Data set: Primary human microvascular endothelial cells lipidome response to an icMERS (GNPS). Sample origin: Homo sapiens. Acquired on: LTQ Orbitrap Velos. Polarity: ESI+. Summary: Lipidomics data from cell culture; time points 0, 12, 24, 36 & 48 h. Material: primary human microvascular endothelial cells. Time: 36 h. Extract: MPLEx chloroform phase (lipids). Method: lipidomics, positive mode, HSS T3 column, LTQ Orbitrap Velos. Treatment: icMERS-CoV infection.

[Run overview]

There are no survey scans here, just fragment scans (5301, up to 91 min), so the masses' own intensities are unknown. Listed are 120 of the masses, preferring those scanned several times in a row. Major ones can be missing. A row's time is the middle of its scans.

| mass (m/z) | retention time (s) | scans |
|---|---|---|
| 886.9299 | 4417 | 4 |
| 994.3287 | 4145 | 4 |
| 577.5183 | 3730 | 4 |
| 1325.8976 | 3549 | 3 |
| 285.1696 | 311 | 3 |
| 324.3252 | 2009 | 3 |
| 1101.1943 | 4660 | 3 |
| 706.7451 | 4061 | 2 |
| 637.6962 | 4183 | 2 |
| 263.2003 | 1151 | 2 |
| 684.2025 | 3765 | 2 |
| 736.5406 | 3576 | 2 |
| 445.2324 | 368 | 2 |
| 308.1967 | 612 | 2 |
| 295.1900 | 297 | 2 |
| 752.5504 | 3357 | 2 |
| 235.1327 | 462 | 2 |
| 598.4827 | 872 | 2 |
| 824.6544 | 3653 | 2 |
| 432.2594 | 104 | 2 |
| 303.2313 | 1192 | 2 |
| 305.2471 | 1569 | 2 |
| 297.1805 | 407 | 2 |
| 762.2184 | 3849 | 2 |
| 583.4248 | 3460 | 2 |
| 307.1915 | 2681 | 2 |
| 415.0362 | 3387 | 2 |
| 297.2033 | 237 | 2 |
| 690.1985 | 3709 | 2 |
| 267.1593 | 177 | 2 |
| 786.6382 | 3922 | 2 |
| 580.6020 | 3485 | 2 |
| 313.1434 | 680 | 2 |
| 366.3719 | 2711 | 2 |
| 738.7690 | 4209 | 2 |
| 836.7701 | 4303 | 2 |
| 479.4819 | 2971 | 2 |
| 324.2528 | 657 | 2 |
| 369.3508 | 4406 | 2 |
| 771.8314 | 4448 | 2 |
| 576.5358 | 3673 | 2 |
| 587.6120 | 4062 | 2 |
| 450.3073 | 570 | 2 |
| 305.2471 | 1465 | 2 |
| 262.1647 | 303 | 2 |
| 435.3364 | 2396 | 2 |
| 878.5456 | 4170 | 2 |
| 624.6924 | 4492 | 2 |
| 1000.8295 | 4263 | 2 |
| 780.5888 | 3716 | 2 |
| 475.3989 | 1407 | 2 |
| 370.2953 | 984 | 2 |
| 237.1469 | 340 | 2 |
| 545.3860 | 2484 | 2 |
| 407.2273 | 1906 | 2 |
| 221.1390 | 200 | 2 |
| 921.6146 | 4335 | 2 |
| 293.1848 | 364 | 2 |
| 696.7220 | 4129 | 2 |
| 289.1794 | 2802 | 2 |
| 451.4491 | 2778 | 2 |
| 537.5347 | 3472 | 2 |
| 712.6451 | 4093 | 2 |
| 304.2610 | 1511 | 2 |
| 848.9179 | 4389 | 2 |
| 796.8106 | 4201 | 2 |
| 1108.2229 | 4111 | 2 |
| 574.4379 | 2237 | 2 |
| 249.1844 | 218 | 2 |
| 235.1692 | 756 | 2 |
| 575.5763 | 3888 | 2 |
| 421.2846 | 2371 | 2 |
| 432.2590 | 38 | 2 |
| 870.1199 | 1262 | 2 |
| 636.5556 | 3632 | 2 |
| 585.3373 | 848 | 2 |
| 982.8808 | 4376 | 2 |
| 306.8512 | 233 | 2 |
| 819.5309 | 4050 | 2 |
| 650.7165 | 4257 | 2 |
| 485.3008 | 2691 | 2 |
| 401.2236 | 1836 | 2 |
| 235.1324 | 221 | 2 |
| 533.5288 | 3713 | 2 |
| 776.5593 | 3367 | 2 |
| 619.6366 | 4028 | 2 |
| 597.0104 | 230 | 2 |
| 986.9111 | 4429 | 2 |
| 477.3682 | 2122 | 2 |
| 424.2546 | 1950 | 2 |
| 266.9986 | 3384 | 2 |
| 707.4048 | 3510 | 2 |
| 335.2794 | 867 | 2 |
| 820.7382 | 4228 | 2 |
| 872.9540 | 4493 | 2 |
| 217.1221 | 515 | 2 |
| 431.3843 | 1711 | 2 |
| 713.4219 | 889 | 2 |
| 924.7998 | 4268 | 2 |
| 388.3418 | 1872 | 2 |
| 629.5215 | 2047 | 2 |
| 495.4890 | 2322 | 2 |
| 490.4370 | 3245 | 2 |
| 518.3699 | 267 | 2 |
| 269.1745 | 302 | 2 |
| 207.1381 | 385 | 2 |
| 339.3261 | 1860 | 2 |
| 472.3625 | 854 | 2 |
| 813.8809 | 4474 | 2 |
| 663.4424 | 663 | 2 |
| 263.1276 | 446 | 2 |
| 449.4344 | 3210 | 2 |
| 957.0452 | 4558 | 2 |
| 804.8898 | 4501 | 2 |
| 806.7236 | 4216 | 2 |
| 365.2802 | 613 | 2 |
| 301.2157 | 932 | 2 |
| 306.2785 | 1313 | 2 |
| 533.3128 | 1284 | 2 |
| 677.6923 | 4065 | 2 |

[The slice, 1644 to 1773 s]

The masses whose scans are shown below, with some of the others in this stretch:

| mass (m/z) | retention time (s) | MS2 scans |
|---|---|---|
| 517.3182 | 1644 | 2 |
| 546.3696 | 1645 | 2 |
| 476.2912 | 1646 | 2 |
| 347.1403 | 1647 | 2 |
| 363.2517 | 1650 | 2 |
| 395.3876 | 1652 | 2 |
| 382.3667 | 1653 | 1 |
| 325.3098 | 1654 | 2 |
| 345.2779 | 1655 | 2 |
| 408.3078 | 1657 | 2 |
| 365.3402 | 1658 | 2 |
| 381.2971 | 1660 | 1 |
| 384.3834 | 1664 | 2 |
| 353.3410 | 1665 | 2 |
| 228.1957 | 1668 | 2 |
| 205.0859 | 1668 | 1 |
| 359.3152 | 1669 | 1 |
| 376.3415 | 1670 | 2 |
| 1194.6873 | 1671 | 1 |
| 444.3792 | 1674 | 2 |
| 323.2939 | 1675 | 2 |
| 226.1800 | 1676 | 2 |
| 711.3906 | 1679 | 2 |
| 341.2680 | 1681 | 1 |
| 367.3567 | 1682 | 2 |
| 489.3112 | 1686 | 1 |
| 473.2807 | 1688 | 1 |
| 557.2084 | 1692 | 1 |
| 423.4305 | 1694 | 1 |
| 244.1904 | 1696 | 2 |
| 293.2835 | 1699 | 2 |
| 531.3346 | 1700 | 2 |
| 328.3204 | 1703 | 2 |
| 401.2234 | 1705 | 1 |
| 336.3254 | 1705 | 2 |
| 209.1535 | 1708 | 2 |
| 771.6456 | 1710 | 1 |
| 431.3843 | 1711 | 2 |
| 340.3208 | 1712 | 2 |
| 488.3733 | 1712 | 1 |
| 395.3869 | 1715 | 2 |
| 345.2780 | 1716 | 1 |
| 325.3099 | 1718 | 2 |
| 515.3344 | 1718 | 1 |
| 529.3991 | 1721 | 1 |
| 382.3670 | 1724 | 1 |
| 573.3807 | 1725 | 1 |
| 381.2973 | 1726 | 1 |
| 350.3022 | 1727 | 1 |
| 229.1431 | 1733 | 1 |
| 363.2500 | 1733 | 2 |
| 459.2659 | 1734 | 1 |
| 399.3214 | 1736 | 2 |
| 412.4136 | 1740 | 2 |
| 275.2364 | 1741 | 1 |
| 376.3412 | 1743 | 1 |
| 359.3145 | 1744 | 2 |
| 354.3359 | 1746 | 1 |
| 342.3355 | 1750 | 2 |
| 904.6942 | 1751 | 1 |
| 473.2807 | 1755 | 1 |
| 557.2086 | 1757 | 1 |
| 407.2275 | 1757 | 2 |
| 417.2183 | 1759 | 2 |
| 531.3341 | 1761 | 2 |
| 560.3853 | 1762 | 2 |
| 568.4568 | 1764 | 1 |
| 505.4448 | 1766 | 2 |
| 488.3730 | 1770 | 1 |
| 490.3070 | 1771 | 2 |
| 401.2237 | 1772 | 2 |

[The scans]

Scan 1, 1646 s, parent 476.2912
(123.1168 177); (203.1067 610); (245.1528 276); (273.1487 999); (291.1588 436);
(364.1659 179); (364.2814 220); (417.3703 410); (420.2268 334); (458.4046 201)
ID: By mass alone: 123.1168 C9H15+.

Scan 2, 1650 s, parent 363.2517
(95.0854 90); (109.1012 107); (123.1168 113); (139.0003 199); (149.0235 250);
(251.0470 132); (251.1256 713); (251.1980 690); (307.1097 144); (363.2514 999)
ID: Tentatively Bis(2-ethylhexyl), CCCCC(CC)COC(=O)C=CC(=O)OCC(CC)CCCC or a related isomer (C20H36O4, [M+Na]+). Likely class: Fatty Acyls.
Ranked candidates for C20H36O4 [M+Na]+: Bis(2-ethylhexyl), CCCCC(CC)COC(=O)C=CC(=O)OCC(CC)CCCC, p=0.35 | 2-Butenedioic acid (2Z)-, dioctyl ester, CCCCCCCCOC(=O)C=CC(=O)OCCCCCCCC, p=0.07 | bis(6-methylheptyl) (Z)-but-2-enedioate, CC(C)CCCCCOC(=O)C=CC(=O)OCCCCCC(C)C, p=0.03 | something else, p=0.55
Assigned peaks: 95.0854 C7H11+ | 109.1012 C8H13+ | 123.1168 C9H15+ | 139.0003 C4H4NaO4+ | 251.1256 C12H20NaO4+ loss of C8H16 | 251.1980 C14H28NaO2+ loss of C6H8O2 | 363.2514 C20H36NaO4+ precursor

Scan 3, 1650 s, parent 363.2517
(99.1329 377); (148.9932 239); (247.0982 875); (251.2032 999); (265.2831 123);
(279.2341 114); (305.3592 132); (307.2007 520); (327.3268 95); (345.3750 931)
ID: The ion is C20H36NaO4+. A better scan would help confirm this. Some main peaks are unassigned, so the spectrum may be mixed.

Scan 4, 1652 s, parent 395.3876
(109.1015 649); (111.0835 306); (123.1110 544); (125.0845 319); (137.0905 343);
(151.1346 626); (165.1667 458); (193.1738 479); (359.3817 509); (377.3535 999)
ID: The ion is C26H51O2+. A better scan would help confirm this. Some main peaks are unassigned, so the spectrum may be mixed.

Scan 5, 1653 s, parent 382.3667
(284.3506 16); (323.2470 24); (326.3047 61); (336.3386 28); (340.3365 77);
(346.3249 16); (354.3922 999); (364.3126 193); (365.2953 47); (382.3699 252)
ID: The ion is C24H48NO2+. A better scan would help confirm this. Some main peaks are unassigned, so the spectrum may be mixed.

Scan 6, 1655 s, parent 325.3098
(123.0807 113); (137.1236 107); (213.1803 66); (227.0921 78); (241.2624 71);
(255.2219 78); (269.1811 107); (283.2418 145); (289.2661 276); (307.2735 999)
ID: The ion is C21H41O2+. A better scan would help confirm this. Some main peaks are unassigned, so the spectrum may be mixed.

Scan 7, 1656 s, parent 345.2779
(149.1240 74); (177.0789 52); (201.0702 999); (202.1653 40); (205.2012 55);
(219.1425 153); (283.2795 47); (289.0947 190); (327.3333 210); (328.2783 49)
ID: The ion is C23H37O2+. A better scan would help confirm this. Some main peaks are unassigned, so the spectrum may be mixed.

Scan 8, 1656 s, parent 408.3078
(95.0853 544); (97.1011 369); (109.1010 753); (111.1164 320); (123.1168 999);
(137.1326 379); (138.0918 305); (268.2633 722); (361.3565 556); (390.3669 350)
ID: By mass alone: 138.0918 C8H12NO+, 137.1326 C10H17+, 123.1168 C9H15+, 111.1164 C8H15+, 109.1010 C8H13+, 97.1011 C7H13+, 95.0853 C7H11+.

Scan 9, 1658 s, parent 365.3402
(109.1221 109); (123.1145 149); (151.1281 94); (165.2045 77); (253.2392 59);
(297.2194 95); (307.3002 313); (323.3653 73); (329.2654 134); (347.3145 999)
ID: The ion is C24H45O2+. A better scan would help confirm this. Some main peaks are unassigned, so the spectrum may be mixed.

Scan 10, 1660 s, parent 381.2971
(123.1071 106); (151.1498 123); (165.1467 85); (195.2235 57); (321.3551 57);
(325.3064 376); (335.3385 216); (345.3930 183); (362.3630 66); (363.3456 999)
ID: Tentative composition C21H42NaO4+. A better scan would help confirm this. Some main peaks are unassigned, so the spectrum may be mixed.

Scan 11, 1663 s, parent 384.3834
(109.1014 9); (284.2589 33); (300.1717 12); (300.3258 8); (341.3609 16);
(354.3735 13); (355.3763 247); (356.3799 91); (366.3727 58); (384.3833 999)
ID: Tentative composition C24H50NO2+.

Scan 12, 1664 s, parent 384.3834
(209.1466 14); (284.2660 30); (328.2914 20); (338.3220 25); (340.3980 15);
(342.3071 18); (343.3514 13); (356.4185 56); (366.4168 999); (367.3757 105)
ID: Tentative composition C24H50NO2+. A better scan would help confirm this. Some main peaks are unassigned, so the spectrum may be mixed.

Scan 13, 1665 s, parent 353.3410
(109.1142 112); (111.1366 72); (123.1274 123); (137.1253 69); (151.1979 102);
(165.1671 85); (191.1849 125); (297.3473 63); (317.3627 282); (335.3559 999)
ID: The ion is C23H45O2+. A better scan would help confirm this. Some main peaks are unassigned, so the spectrum may be mixed.

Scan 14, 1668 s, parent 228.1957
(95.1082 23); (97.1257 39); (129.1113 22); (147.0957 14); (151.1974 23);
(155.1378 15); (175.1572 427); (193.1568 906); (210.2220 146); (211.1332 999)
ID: Tentative composition C13H26NO2+.

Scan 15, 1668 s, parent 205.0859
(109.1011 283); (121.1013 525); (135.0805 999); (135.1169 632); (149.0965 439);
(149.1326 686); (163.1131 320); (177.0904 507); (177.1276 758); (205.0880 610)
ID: Tentative composition C12H13O3+.

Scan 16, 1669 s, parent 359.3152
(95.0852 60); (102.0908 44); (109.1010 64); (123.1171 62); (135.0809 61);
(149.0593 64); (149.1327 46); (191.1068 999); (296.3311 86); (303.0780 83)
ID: Tentative composition C21H43O4+. This ion alone may not settle the call.

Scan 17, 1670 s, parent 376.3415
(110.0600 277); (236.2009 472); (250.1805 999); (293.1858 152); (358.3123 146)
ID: Tentative composition C21H46NO4+. This ion alone may not settle the call.

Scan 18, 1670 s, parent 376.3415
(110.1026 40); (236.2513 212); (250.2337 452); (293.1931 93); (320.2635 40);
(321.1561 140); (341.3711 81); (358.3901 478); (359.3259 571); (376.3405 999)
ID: Tentative composition C21H46NO4+. This ion alone may not settle the call. Some main peaks are unassigned, so the spectrum may be mixed.

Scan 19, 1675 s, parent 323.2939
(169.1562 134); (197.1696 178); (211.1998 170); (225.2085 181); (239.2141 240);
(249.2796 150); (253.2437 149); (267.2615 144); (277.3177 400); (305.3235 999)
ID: The ion is C21H39O2+. A better scan would help confirm this. Some main peaks are unassigned, so the spectrum may be mixed.

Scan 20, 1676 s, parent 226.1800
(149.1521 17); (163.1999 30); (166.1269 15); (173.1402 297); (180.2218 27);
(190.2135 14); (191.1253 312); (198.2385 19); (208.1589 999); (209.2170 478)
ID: Tentative composition C13H24NO2+. Some main peaks are unassigned, so the spectrum may be mixed.

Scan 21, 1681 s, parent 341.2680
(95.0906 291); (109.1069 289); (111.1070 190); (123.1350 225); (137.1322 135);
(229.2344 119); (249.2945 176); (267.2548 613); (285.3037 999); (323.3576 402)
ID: The ion is C20H37O4+. A better scan would help confirm this. Some main peaks are unassigned, so the spectrum may be mixed.

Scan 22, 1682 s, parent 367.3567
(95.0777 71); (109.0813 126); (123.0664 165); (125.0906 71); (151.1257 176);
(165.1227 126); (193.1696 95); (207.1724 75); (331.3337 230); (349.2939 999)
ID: Tentative composition C24H47O2+. Some main peaks are unassigned, so the spectrum may be mixed.

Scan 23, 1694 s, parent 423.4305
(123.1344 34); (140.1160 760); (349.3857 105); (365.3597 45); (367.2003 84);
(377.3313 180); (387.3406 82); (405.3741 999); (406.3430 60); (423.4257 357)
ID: The ion is C27H55N2O+. A better scan would help confirm this. Some main peaks are unassigned, so the spectrum may be mixed.

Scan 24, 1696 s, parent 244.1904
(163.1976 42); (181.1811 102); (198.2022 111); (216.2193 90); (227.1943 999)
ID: Tentative composition C13H26NO3+. Some main peaks are unassigned, so the spectrum may be mixed.

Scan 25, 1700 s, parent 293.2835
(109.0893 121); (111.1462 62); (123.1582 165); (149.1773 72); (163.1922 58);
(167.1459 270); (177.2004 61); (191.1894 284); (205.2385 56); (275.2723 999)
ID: Tentative composition C20H37O+.
Ranked candidates for C20H36O [M+H]+: 4,8,12,15,15-pentamethyltricyclo[9.3.1.03,8]pentadecan-9-ol, CC1CCC2CC3C(C)CCCC3(C)C(O)CC1C2(C)C, p=0.04 | CCC(C)CCC1(C)C2=CCCC(C)C2(C)C(O)CC1C, p=0.04 | CC(=CCO)CCC1C(C)CCC2C(C)(C)CCCC12C, p=0.03 | something else, p=0.89
Assigned peaks: 275.2723 C20H35+ loss of H2O

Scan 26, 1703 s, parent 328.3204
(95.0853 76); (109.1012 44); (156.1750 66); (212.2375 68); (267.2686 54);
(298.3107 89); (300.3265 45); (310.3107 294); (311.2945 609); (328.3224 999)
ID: Tentatively NAE 18:0, CCCCCCCCCCCCCCCCCC(=O)NCCO or a related isomer (C20H41NO2, [M+H]+). Likely class: Organonitrogen compounds.
Assigned peaks: 95.0853 C7H11+ | 109.1012 C8H13+ | 156.1750 C10H22N+ loss of C10H20O2 | 212.2375 C14H30N+ loss of C6H12O2 | 267.2686 C18H35O+ loss of C2H7NO | 298.3107 C19H40NO+ loss of CH2O | 300.3265 C19H42NO+ loss of CO | 310.3107 C20H40NO+ loss of H2O | 311.2945 C20H39O2+ loss of NH3 | 328.3224 C20H42NO2+ precursor

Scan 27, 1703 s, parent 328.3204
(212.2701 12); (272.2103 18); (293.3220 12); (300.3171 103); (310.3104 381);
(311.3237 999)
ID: The ion is C20H42NO2+. Some main peaks are unassigned, so the spectrum may be mixed.

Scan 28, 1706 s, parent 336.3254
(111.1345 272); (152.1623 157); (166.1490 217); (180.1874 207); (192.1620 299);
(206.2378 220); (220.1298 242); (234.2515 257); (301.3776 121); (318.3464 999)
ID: The ion is C22H42NO+. A better scan would help confirm this. Some main peaks are unassigned, so the spectrum may be mixed.

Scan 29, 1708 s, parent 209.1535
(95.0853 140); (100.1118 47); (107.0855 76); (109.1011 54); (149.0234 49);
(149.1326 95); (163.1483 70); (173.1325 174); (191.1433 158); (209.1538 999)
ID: Likely formula C13H20O2 ([M+H]+, ion C13H21O2+).
Assigned peaks: 95.0853 C7H11+ loss of C6H10O2 | 107.0855 C8H11+ loss of C5H10O2 | 109.1011 C8H13+ loss of C5H8O2 | 149.1326 C11H17+ loss of C2H4O2 | 163.1483 C12H19+ loss of CH2O2 | 173.1325 C13H17+ loss of 2 H2O | 191.1433 C13H19O+ loss of H2O | 209.1538 C13H21O2+ precursor

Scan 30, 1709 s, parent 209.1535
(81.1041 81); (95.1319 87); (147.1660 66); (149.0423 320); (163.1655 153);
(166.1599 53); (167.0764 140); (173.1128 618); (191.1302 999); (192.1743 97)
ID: The ion is C13H21O2+. A better scan would help confirm this. Some main peaks are unassigned, so the spectrum may be mixed.

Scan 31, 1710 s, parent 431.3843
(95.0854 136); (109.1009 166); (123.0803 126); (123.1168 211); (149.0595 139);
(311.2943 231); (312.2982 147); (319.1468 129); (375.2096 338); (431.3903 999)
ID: By mass alone: 123.1168 C9H15+, 123.0803 C8H11O+, 109.1009 C8H13+, 95.0854 C7H11+.

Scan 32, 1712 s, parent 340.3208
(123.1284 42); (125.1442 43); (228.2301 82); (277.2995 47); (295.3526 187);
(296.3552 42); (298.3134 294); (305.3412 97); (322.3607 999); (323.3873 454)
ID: Tentative composition C21H42NO2+. Some main peaks are unassigned, so the spectrum may be mixed.

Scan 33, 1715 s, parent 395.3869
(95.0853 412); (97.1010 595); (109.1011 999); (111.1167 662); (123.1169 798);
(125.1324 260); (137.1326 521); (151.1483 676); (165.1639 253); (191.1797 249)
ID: Likely formula C26H50O2 ([M+H]+, ion C26H51O2+).
Assigned peaks: 95.0853 C7H11+ | 97.1010 C7H13+ | 109.1011 C8H13+ | 111.1167 C8H15+ | 123.1169 C9H15+ | 125.1324 C9H17+ | 137.1326 C10H17+ | 151.1483 C11H19+ | 165.1639 C12H21+ | 191.1797 C14H23+

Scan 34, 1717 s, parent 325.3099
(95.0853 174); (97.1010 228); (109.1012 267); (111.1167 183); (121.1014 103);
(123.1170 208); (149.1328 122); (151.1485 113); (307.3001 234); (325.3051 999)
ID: Likely formula C21H40O2 ([M+H]+, ion C21H41O2+). Likely class: Fatty Acyls.
Assigned peaks: 95.0853 C7H11+ | 97.1010 C7H13+ | 109.1012 C8H13+ | 111.1167 C8H15+ | 121.1014 C9H13+ | 123.1170 C9H15+ | 149.1328 C11H17+ | 151.1485 C11H19+ loss of C10H22O2 | 307.3001 C21H39O+ loss of H2O

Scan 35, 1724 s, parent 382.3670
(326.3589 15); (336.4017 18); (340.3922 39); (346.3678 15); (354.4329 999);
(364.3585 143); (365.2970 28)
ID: The ion is C24H48NO2+. A better scan would help confirm this. Some main peaks are unassigned, so the spectrum may be mixed.

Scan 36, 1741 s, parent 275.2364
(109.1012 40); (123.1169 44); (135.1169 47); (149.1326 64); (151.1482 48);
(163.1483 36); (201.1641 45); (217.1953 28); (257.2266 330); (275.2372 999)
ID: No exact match. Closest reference: FA 18:2 ([M+H-H2O]+ 263.2369), shifted by +12.0000 (+C). That gives C19H31O+. The formula is firmer than the structure.
Assigned peaks: 109.1012 C8H13+ loss of C11H18O | 123.1169 C9H15+ loss of C10H16O | 135.1169 C10H15+ loss of C9H16O | 149.1326 C11H17+ loss of C8H14O | 151.1482 C11H19+ loss of C8H12O | 163.1483 C12H19+ loss of C7H12O | 201.1641 C15H21+ loss of C4H10O | 217.1953 C16H25+ loss of C3H6O | 257.2266 C19H29+ loss of H2O | 275.2372 C19H31O+ precursor

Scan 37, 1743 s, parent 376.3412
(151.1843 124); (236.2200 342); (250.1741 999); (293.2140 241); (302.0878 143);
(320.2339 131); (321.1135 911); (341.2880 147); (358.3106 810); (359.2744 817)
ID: Tentative composition C21H46NO4+. This ion alone may not settle the call.

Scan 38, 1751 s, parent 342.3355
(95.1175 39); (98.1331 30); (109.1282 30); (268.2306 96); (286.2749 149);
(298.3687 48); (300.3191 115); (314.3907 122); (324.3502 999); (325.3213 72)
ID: Tentative composition C21H44NO2+. A better scan would help confirm this. Some main peaks are unassigned, so the spectrum may be mixed.

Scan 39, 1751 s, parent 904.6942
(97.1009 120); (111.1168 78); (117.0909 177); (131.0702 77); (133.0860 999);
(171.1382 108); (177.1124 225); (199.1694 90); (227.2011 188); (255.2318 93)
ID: Tentatively CCCCCCCCCCCCCCCCCCOCCOCCOCCOCCOCCOCCOCCOCCOCCOCCOCCOCCOCCOCCO or a related isomer (C46H94O15, [M+NH4]+).
Assigned peaks: 97.1009 C7H13+ | 111.1168 C8H15+ | 117.0909 C6H13O2+ | 131.0702 C6H11O3+ | 133.0860 C6H13O3+ | 171.1382 C10H19O2+ | 177.1124 C8H17O4+ | 199.1694 C12H23O2+ | 227.2011 C14H27O2+ | 255.2318 C16H31O2+

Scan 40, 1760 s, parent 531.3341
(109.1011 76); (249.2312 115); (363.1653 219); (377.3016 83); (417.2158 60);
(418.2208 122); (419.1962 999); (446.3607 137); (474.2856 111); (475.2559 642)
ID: By mass alone: 109.1011 C8H13+.

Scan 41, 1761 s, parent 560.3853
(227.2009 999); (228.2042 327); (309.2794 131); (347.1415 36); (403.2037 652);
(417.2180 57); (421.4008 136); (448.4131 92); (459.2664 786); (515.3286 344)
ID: Mass differences fit C2H7N to 515.3286. Formula candidates: C33H55NO4P+, score 0.17.

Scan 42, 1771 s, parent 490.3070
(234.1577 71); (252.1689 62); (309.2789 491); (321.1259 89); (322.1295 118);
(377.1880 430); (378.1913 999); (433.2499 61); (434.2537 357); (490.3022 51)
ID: Tentative composition C28H45NO4P+. This ion alone may not settle the call.

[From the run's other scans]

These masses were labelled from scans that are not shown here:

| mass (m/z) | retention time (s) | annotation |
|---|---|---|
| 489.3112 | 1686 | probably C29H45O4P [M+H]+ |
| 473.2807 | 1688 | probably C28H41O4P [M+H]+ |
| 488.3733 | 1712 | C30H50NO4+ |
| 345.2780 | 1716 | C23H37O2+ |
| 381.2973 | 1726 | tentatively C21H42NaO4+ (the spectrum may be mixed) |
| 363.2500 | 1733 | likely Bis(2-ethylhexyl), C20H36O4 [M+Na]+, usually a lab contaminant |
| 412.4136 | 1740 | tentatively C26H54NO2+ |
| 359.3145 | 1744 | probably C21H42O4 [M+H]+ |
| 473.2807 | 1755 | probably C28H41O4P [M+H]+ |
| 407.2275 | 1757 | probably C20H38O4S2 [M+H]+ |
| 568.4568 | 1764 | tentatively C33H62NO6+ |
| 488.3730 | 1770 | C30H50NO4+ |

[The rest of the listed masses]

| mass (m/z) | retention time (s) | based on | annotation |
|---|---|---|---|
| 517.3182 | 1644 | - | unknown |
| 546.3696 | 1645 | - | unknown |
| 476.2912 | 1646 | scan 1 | unknown |
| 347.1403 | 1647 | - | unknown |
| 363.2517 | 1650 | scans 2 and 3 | tentatively Bis(2-ethylhexyl) or an isomer, C20H36O4 [M+Na]+, usually a lab contaminant |
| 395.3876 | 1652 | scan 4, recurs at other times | probably C26H51O2+ (the spectrum may be mixed) (perhaps background, or a peak's tail) |
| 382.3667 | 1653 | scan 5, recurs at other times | probably C24H48NO2+ (the spectrum may be mixed) (perhaps background, or a peak's tail) |
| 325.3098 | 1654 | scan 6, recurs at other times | probably C21H41O2+ (the spectrum may be mixed) (perhaps background, or a peak's tail) |
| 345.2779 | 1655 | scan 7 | probably C23H37O2+ (the spectrum may be mixed) |
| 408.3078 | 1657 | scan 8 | unknown |
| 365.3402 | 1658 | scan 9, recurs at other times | probably C24H45O2+ (the spectrum may be mixed) (perhaps background, or a peak's tail) |
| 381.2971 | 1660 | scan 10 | tentatively C21H42NaO4+ (the spectrum may be mixed) |
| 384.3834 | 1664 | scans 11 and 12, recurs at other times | tentatively C24H50NO2+ (perhaps background, or a peak's tail) |
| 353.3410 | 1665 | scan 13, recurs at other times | probably C23H45O2+ (the spectrum may be mixed) (perhaps background, or a peak's tail) |
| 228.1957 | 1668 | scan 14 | tentatively C13H26NO2+ |
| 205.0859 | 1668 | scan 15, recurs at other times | tentatively C12H13O3+ (perhaps background, or a peak's tail) |
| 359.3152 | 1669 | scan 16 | tentatively C21H43O4+ |
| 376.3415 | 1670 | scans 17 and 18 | tentatively C21H46NO4+ |
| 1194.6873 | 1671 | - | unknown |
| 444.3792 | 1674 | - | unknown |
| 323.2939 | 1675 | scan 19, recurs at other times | probably C21H39O2+ (the spectrum may be mixed) (perhaps background, or a peak's tail) |
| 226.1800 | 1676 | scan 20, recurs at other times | tentatively C13H24NO2+ (the spectrum may be mixed) (perhaps background, or a peak's tail) |
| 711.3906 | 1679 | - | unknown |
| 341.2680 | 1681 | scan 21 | probably C20H37O4+ (the spectrum may be mixed) |
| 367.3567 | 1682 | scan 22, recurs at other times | tentatively C24H47O2+ (the spectrum may be mixed) (perhaps background, or a peak's tail) |
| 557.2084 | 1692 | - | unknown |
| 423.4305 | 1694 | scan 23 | probably C27H55N2O+ (the spectrum may be mixed) |
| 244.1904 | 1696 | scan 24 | tentatively C13H26NO3+ (the spectrum may be mixed) |
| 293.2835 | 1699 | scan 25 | tentatively C20H37O+ |
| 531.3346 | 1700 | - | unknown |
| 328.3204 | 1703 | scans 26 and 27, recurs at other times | tentatively NAE 18:0 or an isomer, C20H41NO2 [M+H]+ (perhaps background, or a peak's tail) |
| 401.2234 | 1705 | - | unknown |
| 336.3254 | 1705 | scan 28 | probably C22H42NO+ (the spectrum may be mixed) |
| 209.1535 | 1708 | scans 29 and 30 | probably C13H20O2 [M+H]+ |
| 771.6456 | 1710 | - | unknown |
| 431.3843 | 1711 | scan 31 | unknown |
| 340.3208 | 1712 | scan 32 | tentatively C21H42NO2+ (the spectrum may be mixed) |
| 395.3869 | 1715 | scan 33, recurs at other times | probably C26H50O2 [M+H]+ (perhaps background, or a peak's tail) |
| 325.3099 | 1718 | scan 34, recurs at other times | probably C21H40O2 [M+H]+ (perhaps background, or a peak's tail) |
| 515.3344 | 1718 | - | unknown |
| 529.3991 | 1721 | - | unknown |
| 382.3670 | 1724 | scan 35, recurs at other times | probably C24H48NO2+ (the spectrum may be mixed) (perhaps background, or a peak's tail) |
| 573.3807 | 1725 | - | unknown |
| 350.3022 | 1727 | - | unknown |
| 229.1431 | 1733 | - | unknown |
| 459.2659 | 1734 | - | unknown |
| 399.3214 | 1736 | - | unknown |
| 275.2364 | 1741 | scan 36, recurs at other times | C19H31O+ (perhaps background, or a peak's tail) |
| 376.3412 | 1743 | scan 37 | tentatively C21H46NO4+ |
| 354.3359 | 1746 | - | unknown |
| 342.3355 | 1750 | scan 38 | tentatively C21H44NO2+ (the spectrum may be mixed) |
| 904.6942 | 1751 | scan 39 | tentatively CCCCCCCCCCCCCCCCCCOCCOCCOCCOCCOCCOCCOCCOCCOCCOCCOCCOCCOCCOCCO or an isomer, C46H94O15 [M+NH4]+, usually a lab contaminant |
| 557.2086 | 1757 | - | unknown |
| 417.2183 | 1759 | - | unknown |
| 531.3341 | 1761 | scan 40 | unknown |
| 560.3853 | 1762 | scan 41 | unknown |
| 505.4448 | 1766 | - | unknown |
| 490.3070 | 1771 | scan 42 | tentatively C28H45NO4P+ |
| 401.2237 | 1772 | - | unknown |